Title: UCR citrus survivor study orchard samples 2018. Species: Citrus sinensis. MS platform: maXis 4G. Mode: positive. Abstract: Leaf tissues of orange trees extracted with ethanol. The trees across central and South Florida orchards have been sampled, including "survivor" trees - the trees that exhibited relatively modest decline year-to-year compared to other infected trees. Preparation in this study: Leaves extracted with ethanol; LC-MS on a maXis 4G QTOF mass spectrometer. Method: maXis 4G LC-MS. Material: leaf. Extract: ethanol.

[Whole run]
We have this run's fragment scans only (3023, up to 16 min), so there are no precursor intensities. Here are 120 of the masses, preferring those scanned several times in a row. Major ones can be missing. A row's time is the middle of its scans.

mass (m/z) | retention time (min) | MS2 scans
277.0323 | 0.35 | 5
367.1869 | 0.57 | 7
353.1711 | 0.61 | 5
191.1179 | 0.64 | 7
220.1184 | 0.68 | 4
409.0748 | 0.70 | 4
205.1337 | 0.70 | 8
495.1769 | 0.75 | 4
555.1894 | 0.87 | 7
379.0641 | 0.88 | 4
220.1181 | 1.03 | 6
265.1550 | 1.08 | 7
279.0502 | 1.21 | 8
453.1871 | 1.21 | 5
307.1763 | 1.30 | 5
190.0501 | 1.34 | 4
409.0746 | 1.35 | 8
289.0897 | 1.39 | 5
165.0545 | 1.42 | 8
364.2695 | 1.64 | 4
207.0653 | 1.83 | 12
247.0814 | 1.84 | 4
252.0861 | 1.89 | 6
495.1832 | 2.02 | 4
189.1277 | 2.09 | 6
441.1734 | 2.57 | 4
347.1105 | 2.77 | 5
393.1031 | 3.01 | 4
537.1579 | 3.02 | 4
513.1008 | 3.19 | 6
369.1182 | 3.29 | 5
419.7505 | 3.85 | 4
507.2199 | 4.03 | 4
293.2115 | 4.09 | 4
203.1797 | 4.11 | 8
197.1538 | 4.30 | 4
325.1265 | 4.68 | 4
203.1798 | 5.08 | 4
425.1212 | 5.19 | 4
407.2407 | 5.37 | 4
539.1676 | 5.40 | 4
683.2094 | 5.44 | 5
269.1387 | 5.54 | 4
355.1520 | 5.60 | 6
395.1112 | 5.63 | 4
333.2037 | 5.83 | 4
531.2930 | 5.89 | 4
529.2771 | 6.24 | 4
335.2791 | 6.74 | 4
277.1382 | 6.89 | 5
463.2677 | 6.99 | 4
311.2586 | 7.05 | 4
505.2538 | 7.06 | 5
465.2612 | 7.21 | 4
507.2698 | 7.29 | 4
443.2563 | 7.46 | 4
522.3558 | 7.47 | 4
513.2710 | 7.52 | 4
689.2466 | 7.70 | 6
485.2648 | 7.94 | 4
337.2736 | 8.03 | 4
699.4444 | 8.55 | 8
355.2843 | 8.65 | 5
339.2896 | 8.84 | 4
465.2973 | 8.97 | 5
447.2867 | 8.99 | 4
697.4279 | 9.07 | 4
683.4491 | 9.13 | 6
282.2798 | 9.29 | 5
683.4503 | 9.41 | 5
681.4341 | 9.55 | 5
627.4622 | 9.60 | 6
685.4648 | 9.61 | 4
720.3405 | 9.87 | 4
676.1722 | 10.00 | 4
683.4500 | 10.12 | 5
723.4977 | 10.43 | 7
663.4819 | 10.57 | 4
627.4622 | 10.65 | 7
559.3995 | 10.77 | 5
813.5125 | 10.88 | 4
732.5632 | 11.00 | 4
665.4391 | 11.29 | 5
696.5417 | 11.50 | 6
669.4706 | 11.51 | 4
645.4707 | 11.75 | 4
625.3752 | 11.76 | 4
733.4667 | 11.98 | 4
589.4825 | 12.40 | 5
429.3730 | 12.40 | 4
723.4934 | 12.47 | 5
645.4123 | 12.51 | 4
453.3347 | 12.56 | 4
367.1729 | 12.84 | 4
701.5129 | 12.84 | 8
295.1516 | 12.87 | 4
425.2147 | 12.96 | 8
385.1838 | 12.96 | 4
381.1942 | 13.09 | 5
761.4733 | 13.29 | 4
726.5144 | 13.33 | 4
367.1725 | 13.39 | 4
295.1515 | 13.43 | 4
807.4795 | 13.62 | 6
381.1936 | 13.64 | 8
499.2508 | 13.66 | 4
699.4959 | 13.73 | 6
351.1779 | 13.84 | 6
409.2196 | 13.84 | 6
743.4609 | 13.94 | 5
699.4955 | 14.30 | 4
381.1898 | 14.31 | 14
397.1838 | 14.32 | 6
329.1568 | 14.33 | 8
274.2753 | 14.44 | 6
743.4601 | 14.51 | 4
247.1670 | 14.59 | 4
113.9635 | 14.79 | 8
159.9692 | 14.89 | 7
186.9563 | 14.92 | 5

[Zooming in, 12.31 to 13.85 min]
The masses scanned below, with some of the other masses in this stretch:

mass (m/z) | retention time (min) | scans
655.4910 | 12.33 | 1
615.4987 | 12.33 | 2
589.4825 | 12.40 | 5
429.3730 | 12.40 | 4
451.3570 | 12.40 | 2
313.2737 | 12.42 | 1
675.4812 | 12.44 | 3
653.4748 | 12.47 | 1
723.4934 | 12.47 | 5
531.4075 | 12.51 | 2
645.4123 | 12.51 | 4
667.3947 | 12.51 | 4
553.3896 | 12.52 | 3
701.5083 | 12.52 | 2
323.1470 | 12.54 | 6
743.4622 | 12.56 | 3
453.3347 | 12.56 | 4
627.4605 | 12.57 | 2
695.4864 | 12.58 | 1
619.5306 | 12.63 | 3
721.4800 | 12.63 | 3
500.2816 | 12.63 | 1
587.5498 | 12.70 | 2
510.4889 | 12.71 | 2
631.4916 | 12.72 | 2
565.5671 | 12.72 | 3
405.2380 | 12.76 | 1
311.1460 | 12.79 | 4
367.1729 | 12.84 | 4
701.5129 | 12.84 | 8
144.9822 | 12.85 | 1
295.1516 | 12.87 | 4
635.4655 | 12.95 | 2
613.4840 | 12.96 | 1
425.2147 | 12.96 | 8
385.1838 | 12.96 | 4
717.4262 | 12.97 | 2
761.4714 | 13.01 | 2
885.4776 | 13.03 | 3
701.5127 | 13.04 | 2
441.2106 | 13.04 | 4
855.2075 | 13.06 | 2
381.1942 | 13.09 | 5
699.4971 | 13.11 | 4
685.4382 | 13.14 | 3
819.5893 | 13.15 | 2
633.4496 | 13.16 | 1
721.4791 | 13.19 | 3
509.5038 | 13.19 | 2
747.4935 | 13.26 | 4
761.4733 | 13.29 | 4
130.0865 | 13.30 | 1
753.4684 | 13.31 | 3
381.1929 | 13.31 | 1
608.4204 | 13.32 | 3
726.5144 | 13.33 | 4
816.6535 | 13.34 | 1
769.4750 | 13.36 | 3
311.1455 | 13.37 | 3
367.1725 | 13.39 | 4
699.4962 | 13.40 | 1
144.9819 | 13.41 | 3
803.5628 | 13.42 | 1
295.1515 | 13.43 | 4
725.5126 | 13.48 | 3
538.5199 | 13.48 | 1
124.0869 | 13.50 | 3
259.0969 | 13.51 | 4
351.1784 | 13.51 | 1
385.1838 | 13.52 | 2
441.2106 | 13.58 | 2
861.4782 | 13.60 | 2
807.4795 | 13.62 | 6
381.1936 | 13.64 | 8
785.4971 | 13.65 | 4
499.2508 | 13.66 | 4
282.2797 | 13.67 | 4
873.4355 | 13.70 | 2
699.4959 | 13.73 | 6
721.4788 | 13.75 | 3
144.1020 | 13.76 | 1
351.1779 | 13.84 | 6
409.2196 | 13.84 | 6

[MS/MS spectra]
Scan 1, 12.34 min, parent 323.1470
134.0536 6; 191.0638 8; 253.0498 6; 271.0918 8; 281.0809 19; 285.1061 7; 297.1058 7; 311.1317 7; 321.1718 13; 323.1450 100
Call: Unknown.

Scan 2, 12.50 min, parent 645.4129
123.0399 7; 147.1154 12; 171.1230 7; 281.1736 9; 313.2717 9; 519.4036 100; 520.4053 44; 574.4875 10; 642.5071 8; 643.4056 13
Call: Tentative composition C39H58NaO6+. (p = 0.59).
Peak assignments: 281.1736: C16H25O4+

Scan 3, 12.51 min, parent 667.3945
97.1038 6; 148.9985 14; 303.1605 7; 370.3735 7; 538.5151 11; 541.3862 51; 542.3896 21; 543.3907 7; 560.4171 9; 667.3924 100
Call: Unassigned.

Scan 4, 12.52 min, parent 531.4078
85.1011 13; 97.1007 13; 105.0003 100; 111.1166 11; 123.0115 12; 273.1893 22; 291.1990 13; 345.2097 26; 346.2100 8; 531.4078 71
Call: Level 2: C30H58O5S | [M+H]+ | CCCCCCCCCCCCOC(=O)CCSCCC(=O)OCCCCCCC(O)CCCCC Branching and double-bond position are not determined by this spectrum. Compound class: Organic acids and derivatives / Carboxylic acids and derivatives.
Peak assignments: 531.4078: precursor; 345.2097: C18H33O4S+; 291.1990: C15H31O3S+; 273.1893: C15H29O2S+; 123.0115: C3H7O3S+; 111.1166: C8H15+; 105.0003: C3H5O2S+; 97.1007: C7H13+; 85.1011: C6H13+

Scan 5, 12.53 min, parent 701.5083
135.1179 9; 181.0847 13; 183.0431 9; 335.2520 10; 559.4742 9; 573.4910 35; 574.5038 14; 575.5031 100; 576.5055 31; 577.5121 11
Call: Tentatively 1-palmitoyl-2-linoleoyl-glycero-3-phosphoethanol, CCCCCC=CCC=CCCCCCCCC(=O)OC(COC(=O)CCCCCCCCCCCCCCC)COP(=O)(O)OCC or a related isomer (C39H73O8P, [M+H]+). (p = 0.67). Class: Glycerophospholipids. This scan alone may not settle the call.
Possible structures for C39H73O8P [M+H]+ (probability): 1-palmitoyl-2-linoleoyl-glycero-3-phosphoethanol, CCCCCC=CCC=CCCCCCCCC(=O)OC(COC(=O)CCCCCCCCCCCCCCC)COP(=O)(O)OCC: 16%; CCCCCC=CCC=CCCCCCCCC(=O)OCC(COP(=O)(O)OCC)OC(=O)CCCCCCCCCCCCCCC: 5%; CCCCCCCC=CCCCCCCCC(=O)OCC(COP(=O)(O)OCC)OC(=O)CCCCCCCC=CCCCCCCC: 4%; CCCCCC=CCCCCCCCC(=O)OCC(COP(=O)(O)OCC)OC(=O)CCCCCCCC=CCCCCCCCCC: 3%; CCCCCCC=CCC=CCCCCCCCCCC(=O)OC(COC(=O)CCCCCCCCCCCC)COP(=O)(O)OCC: 3%; not listed: 69%
Peak assignments: 575.5031: C37H67O4+; 183.0431: C12H7O2+

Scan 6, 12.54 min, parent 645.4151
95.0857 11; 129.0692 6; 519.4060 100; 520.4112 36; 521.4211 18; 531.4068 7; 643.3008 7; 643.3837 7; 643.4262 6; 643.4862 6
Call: Low-mass fragments fit 129.0692 C10H9+, 95.0857 C7H11+.

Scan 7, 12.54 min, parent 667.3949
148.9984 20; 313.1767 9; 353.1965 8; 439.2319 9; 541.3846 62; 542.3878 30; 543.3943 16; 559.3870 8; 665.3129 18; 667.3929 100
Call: Formula candidates: C38H55N2O8+, score 0.13.

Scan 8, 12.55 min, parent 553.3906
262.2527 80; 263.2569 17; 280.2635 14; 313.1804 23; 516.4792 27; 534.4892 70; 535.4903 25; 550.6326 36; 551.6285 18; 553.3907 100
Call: Comes out with scan 4, and the two masses fit one molecule, C30H58O5S, as [M+H]+ there and [M+Na]+ here. That would make the ion C30H58NaO5S+.

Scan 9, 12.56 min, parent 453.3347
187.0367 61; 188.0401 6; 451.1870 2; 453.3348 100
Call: Tentative composition C28H46NaO3+. (p = 0.58).
Possible structures for C28H46O3 [M+Na]+ (probability): Cc1c(O)cc2c(c1C=O)OC(C)(CCCC(C)CCCC(C)CCCC(C)C)CC2: 11%; Cc1cc(O)c(C=O)c2c1OC(C)(CCCC(C)CCCC(C)CCCC(C)C)CC2: 10%; CC(=O)c1c(O)ccc2c1OC(C)(CCCC(C)CCCC(C)CCCC(C)C)CC2: 6%; CC(=O)c1cc2c(cc1O)OC(C)(CCCC(C)CCCC(C)CCCC(C)C)CC2: 4%; not listed: 69%
Peak assignments: 453.3348: precursor; 187.0367: C9H8NaO3+

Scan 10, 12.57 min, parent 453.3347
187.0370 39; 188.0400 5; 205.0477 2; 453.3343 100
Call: Tentative composition C28H46NaO3+. (p = 0.58).
Possible structures for C28H46O3 [M+Na]+ (probability): Cc1c(O)cc2c(c1C=O)OC(C)(CCCC(C)CCCC(C)CCCC(C)C)CC2: 11%; Cc1cc(O)c(C=O)c2c1OC(C)(CCCC(C)CCCC(C)CCCC(C)C)CC2: 10%; CC(=O)c1c(O)ccc2c1OC(C)(CCCC(C)CCCC(C)CCCC(C)C)CC2: 6%; CC(=O)c1cc2c(cc1O)OC(C)(CCCC(C)CCCC(C)CCCC(C)C)CC2: 4%; not listed: 69%
Peak assignments: 453.3343: precursor; 187.0370: C9H8NaO3+

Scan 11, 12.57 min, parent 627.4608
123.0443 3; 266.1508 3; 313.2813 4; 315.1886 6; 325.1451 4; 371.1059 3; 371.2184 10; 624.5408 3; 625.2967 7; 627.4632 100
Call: Low-mass fragments fit 123.0443 C7H7O2+.

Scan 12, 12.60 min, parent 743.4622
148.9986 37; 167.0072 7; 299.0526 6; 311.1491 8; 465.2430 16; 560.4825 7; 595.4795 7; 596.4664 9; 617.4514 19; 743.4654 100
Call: Tentative composition C41H69NaO8P+. This ion alone may not settle the call.

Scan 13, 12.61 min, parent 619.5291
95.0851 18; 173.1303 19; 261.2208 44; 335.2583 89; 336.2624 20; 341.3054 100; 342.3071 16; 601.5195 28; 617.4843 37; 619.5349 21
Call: Ion C39H71O5+, likely [M+H]+ of C39H70O5; structure open. (p = 0.97).
Peak assignments: 619.5349: precursor; 601.5195: C39H69O4+; 341.3054: C21H41O3+; 335.2583: C21H35O3+; 261.2208: C18H29O+; 95.0851: C7H11+

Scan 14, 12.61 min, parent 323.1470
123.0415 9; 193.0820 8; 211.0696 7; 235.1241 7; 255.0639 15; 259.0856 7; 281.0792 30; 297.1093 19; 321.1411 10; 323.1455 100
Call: Tentative composition C15H24NaO6+. The call may need more than this one scan.

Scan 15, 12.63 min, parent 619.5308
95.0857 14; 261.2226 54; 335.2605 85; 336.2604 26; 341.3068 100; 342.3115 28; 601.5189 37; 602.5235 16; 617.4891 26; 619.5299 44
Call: Tentative composition C39H71O5+. This scan alone may not settle the call.

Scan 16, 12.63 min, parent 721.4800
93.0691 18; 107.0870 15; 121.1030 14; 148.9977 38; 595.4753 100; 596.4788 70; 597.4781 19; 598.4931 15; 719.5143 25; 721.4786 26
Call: Tentative composition C41H70O8P+. This scan alone may not settle the call.

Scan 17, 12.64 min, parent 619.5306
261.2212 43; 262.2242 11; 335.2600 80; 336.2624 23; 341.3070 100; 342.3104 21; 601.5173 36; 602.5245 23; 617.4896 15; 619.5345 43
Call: Tentative composition C39H71O5+. This scan alone may not settle the call.

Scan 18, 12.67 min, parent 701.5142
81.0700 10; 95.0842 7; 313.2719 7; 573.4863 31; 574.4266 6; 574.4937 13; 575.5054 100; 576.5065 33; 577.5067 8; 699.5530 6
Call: Ion C39H74O8P+, likely [M+H]+ of C39H73O8P; structure open. This scan alone may not settle the call. (p = 0.89).
Possible structures for C39H73O8P [M+H]+ (probability): 1-palmitoyl-2-linoleoyl-glycero-3-phosphoethanol, CCCCCC=CCC=CCCCCCCCC(=O)OC(COC(=O)CCCCCCCCCCCCCCC)COP(=O)(O)OCC: 26%; CCCCCC=CCC=CCCCCCCCC(=O)OCC(COP(=O)(O)OCC)OC(=O)CCCCCCCCCCCCCCC: 7%; CCCC=CCCCCCCCC(=O)OCC(COP(=O)(O)OCC)OC(=O)CCCCCCCCCC=CCCCCCCCCC: 4%; CCCCCC=CCCCCCCCC(=O)OCC(COP(=O)(O)OCC)OC(=O)CCCCCCCC=CCCCCCCCCC: 4%; CCCCCCCC=CCCCCCCCC(=O)OCC(COP(=O)(O)OCC)OC(=O)CCCCCCCC=CCCCCCCC: 4%; not listed: 55%
Peak assignments: 575.5054: C37H67O4+; 574.4937: C37H66O4+•; 573.4863: C37H65O4+; 81.0700: C6H9+

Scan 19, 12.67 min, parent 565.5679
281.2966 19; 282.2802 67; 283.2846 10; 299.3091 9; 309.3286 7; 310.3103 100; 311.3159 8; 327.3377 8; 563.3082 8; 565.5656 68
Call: Ion C36H73N2O2+, likely [M+H]+ of C36H72N2O2; structure open. This scan alone may not settle the call. (p = 0.78).
Possible structures for C36H72N2O2 [M+H]+ (probability): N-[2-(hexadecanoylamino)ethyl]octadecanamide, CCCCCCCCCCCCCCCCCC(=O)NCCNC(=O)CCCCCCCCCCCCCCC: 27%; N-[4-(hexadecanoylamino)butyl]hexadecanamide, CCCCCCCCCCCCCCCC(=O)NCCCCNC(=O)CCCCCCCCCCCCCCC: 14%; not listed: 59%
Peak assignments: 565.5656: precursor; 327.3377: C20H43N2O+; 310.3103: C20H40NO+

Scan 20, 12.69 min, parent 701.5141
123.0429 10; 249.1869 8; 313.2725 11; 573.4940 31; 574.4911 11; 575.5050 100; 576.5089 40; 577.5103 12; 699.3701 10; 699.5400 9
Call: Ion C39H74O8P+, likely [M+H]+ of C39H73O8P; structure open. This scan alone may not settle the call. (p = 0.86).
Possible structures for C39H73O8P [M+H]+ (probability): 1-palmitoyl-2-linoleoyl-glycero-3-phosphoethanol, CCCCCC=CCC=CCCCCCCCC(=O)OC(COC(=O)CCCCCCCCCCCCCCC)COP(=O)(O)OCC: 26%; CCCCCC=CCC=CCCCCCCCC(=O)OCC(COP(=O)(O)OCC)OC(=O)CCCCCCCCCCCCCCC: 7%; CCCC=CCCCCCCCC(=O)OCC(COP(=O)(O)OCC)OC(=O)CCCCCCCCCC=CCCCCCCCCC: 4%; CCCCCC=CCCCCCCCC(=O)OCC(COP(=O)(O)OCC)OC(=O)CCCCCCCC=CCCCCCCCCC: 4%; CCCCCCCC=CCCCCCCCC(=O)OCC(COP(=O)(O)OCC)OC(=O)CCCCCCCC=CCCCCCCC: 4%; not listed: 55%
Peak assignments: 575.5050: C37H67O4+; 313.2725: C19H37O3+

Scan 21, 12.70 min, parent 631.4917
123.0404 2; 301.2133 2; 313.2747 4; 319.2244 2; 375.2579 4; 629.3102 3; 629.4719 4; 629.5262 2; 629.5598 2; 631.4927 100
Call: Tentative composition C39H67O6+. This scan alone may not settle the call.

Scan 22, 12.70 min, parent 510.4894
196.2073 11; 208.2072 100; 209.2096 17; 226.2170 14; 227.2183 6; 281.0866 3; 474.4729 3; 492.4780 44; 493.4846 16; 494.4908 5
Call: Ion formula C32H64NO3+; adduct and structure open. This scan alone may not settle the call.

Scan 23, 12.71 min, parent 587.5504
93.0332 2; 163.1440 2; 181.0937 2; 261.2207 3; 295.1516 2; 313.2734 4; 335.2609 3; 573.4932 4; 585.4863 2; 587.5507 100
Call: Elutes with scan 19, and together they fit one molecule, C36H72N2O2, as [M+H]+ there and [M+Na]+ here. So this ion is probably C36H72N2NaO2+.

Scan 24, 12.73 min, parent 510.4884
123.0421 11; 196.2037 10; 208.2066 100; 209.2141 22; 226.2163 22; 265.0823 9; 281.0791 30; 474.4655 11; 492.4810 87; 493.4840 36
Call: Ion C32H64NO3+, likely [M+H]+ of C32H63NO3; structure open. (p = 0.98).
Peak assignments: 474.4655: C32H60NO+; 226.2163: C14H28NO+; 208.2066: C14H26N+

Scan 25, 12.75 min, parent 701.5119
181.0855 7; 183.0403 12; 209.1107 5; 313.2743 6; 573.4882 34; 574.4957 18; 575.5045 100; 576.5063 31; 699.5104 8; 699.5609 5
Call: Tentatively 1-palmitoyl-2-linoleoyl-glycero-3-phosphoethanol, CCCCCC=CCC=CCCCCCCCC(=O)OC(COC(=O)CCCCCCCCCCCCCCC)COP(=O)(O)OCC or a related isomer (C39H73O8P, [M+H]+). (p = 0.69). Class: Glycerophospholipids. This scan alone may not settle the call.
Possible structures for C39H73O8P [M+H]+ (probability): 1-palmitoyl-2-linoleoyl-glycero-3-phosphoethanol, CCCCCC=CCC=CCCCCCCCC(=O)OC(COC(=O)CCCCCCCCCCCCCCC)COP(=O)(O)OCC: 17%; CCCCCC=CCC=CCCCCCCCC(=O)OCC(COP(=O)(O)OCC)OC(=O)CCCCCCCCCCCCCCC: 6%; CCCCCC=CCC=CCCCCCCCCCCCC(=O)OC(COC(=O)CCCCCCCCCCC)COP(=O)(O)OCC: 3%; CCCCCCCC=CCCCCCCCC(=O)OCC(COP(=O)(O)OCC)OC(=O)CCCCCCCC=CCCCCCCC: 3%; CCCCC=CCC=CCCCCCCCC(=O)OC(COC(=O)CCCCCCCCCCCCCCCC)COP(=O)(O)OCC: 3%; not listed: 68%
Peak assignments: 575.5045: C37H67O4+; 574.4957: C37H66O4+•; 573.4882: C37H65O4+; 313.2743: C19H37O3+; 181.0855: C10H13O3+

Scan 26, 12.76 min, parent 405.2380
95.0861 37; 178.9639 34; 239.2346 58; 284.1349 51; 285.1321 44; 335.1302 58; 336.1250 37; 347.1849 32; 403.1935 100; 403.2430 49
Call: Low-mass fragments fit 95.0861 C7H11+.

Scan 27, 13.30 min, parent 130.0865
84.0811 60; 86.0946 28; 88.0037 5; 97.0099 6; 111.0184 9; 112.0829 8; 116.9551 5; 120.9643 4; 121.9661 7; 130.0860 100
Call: Ion C6H12NO2+, likely [M+H]+ of C6H11NO2; structure open. (p = 0.98).
Possible structures for C6H11NO2 [M+H]+ (probability): Pipecolic acid, O=C(O)C1CCCCN1: 6%; N-Methyl-L-proline, CN1CCCC1C(=O)O: 5%; cycloleucine, NC1(C(=O)O)CCCC1: 4%; not listed: 85%
Peak assignments: 130.0860: precursor; 84.0811: C5H10N+

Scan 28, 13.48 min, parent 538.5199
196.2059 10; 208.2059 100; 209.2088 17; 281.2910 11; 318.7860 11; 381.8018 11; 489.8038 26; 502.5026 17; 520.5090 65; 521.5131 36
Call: Tentatively the lipid Cer 34:1;O2 (C34H67NO3, [M+H]+). (p = 0.58).
Peak assignments: 520.5090: C34H66NO2+; 208.2059: C14H26N+; 196.2059: C13H26N+

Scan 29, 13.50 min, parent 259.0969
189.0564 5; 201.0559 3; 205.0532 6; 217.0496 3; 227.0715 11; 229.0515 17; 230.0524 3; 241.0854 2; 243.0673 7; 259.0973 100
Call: Ion formula C15H15O4+; adduct and structure open. This scan alone may not settle the call.

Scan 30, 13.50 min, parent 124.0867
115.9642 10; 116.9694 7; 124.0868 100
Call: Tentative composition C6H10N3+. This scan alone may not settle the call.

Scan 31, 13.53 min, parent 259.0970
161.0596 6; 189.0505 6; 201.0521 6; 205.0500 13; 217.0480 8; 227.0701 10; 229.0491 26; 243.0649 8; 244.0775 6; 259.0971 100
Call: Ion formula C15H15O4+; adduct and structure open. This scan alone may not settle the call. (p = 0.98).
Possible structures for C15H14O4 [M+H]+ (probability): Alloxanthoxyletin, COc1cc2oc(=O)ccc2c2c1C=CC(C)(C)O2: 13%; Xanthoxyletin, COc1c2c(cc3oc(=O)ccc13)OC(C)(C)C=C2: 9%; 5-Methoxyseselin, COc1cc2c(c3oc(=O)ccc13)C=CC(C)(C)O2: 8%; 4-methoxy-8,8-dimethylpyrano[2,3-f]chromen-2-one, COc1cc(=O)oc2c3c(ccc12)OC(C)(C)C=C3: 7%; 5-methoxy-2,2-dimethylpyrano[3,2-h]chromen-9-one, COc1cc2ccc(=O)oc2c2c1C=CC(C)(C)O2: 5%; not listed: 58%
Peak assignments: 259.0971: precursor; 243.0649: C14H11O4+; 229.0491: C13H9O4+; 227.0701: C14H11O3+; 205.0500: C11H9O4+; 161.0596: C10H9O2+

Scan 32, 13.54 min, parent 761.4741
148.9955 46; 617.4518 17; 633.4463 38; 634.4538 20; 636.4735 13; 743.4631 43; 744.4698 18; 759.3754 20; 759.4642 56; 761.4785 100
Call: Mass differences fit H2O to 743.4631.

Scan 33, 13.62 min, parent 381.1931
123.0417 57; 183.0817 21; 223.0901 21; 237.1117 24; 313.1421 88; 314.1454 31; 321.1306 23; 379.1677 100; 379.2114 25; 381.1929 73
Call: Not annotated.

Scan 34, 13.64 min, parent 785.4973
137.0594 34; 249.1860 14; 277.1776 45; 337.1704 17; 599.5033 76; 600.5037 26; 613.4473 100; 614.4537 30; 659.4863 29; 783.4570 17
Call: Unknown.

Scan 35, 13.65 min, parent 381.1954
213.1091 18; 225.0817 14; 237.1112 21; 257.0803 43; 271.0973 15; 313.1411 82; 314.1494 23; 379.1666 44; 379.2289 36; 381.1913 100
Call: No confident match or formula.

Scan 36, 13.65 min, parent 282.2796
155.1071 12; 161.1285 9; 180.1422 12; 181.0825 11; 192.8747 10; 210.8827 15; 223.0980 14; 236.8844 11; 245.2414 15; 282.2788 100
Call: Ion formula C18H36NO+; adduct and structure open. This scan alone may not settle the call.

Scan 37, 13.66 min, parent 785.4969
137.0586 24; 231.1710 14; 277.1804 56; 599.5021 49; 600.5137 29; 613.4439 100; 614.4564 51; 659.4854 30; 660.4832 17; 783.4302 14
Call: Unassigned.

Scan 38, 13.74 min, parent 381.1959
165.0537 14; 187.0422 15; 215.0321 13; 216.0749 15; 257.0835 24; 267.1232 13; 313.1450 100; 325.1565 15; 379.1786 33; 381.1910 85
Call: Formula candidates: C18H29N4O3S+, score 0.08.

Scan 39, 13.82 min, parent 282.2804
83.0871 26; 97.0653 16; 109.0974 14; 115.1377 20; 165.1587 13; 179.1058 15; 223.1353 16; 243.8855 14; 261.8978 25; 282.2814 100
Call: Low-mass fragments fit 97.0653 C6H9O+.

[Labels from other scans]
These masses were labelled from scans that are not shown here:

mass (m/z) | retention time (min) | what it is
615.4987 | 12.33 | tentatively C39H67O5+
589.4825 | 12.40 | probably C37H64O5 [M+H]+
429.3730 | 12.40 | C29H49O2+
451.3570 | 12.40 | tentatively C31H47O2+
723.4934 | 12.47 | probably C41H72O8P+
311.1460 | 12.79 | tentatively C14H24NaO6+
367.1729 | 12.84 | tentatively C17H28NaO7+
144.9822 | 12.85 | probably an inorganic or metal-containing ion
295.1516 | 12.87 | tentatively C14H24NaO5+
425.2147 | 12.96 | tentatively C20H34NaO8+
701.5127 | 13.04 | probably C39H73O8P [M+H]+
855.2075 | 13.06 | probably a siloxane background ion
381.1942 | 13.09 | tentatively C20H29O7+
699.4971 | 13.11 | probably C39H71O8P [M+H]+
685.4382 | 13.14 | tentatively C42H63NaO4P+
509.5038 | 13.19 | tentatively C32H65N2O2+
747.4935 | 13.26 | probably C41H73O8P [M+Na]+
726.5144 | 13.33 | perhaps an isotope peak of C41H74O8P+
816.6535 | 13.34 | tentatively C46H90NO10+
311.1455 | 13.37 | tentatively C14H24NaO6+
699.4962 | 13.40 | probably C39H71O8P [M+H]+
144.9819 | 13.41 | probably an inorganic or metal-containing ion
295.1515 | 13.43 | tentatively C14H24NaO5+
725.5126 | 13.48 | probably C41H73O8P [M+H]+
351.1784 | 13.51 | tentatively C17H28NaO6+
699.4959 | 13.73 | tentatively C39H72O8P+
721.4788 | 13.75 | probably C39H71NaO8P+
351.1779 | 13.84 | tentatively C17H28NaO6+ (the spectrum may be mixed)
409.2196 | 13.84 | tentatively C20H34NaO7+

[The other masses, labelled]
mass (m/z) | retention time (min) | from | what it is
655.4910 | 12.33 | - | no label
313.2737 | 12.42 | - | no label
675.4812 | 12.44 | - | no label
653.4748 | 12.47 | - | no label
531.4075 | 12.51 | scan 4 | putatively CCCCCCCCCCCCOC(=O)CCSCCC(=O)OCCCCCCC(O)CCCCC or an isomer, C30H58O5S [M+H]+, usually a lab contaminant
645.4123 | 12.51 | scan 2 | tentatively C39H58NaO6+
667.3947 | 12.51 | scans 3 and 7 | no label
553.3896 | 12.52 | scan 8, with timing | probably [M+Na]+ of the molecule that gives 531.4075 (putatively CCCCCCCCCCCCOC(=O)CCSCCC(=O)OCCCCCCC(O)CCCCC or an isomer), usually a lab contaminant
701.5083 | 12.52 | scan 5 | tentatively 1-palmitoyl-2-linoleoyl-glycero-3-phosphoethanol or an isomer, C39H73O8P [M+H]+
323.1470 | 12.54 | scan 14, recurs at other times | tentatively C15H24NaO6+ (perhaps background, or a peak's tail)
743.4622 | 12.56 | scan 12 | tentatively C41H69NaO8P+
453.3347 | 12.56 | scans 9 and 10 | tentatively C28H46NaO3+
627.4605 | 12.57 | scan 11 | no label
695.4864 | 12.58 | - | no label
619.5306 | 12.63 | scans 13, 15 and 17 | probably C39H70O5 [M+H]+
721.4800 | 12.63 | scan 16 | tentatively C41H70O8P+
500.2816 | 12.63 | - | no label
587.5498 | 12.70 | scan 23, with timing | probably [M+Na]+ of the molecule that gives 565.5671 (C36H72N2O2)
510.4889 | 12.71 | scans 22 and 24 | probably C32H63NO3 [M+H]+
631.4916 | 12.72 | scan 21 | tentatively C39H67O6+
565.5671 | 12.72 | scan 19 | probably C36H72N2O2 [M+H]+
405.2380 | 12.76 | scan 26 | no label
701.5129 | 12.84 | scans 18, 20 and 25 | tentatively 1-palmitoyl-2-linoleoyl-glycero-3-phosphoethanol or an isomer, C39H73O8P [M+H]+
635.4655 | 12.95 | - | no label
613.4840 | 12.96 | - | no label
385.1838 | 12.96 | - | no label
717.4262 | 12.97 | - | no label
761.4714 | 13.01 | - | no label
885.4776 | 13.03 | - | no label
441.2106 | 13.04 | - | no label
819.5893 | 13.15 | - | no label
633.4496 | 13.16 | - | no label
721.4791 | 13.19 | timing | probably [M+Na]+ of the molecule that gives 699.4971 (C39H71O8P)
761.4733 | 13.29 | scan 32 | no label
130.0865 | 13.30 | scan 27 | probably C6H11NO2 [M+H]+
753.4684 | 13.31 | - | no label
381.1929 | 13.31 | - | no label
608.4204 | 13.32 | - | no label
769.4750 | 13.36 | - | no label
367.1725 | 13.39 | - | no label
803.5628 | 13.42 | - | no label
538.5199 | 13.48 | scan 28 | tentatively Cer 34:1;O2, C34H67NO3 [M+H]+
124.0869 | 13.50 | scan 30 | tentatively C6H10N3+
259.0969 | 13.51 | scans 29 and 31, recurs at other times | probably C15H15O4+ (perhaps background, or a peak's tail)
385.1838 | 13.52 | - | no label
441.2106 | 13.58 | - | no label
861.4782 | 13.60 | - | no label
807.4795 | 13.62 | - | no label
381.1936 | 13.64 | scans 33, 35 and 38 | no label
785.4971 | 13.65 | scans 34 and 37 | no label
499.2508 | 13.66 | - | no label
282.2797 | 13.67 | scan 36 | probably C18H36NO+
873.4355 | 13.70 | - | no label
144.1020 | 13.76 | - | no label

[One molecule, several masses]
- At 12.51 min, 2 masses probably come from one molecule, putatively CCCCCCCCCCCCOC(=O)CCSCCC(=O)OCCCCCCC(O)CCCCC or an isomer (C30H58O5S), usually a lab contaminant: 531.4075 [M+H]+ and 553.3896 [M+Na]+.
- At 12.72 min, 2 masses probably come from one molecule, C36H72N2O2: 565.5671 [M+H]+ and 587.5498 [M+Na]+.
- At 13.11 min, 2 masses probably come from one molecule, C39H71O8P: 699.4971 [M+H]+ and 721.4791 [M+Na]+.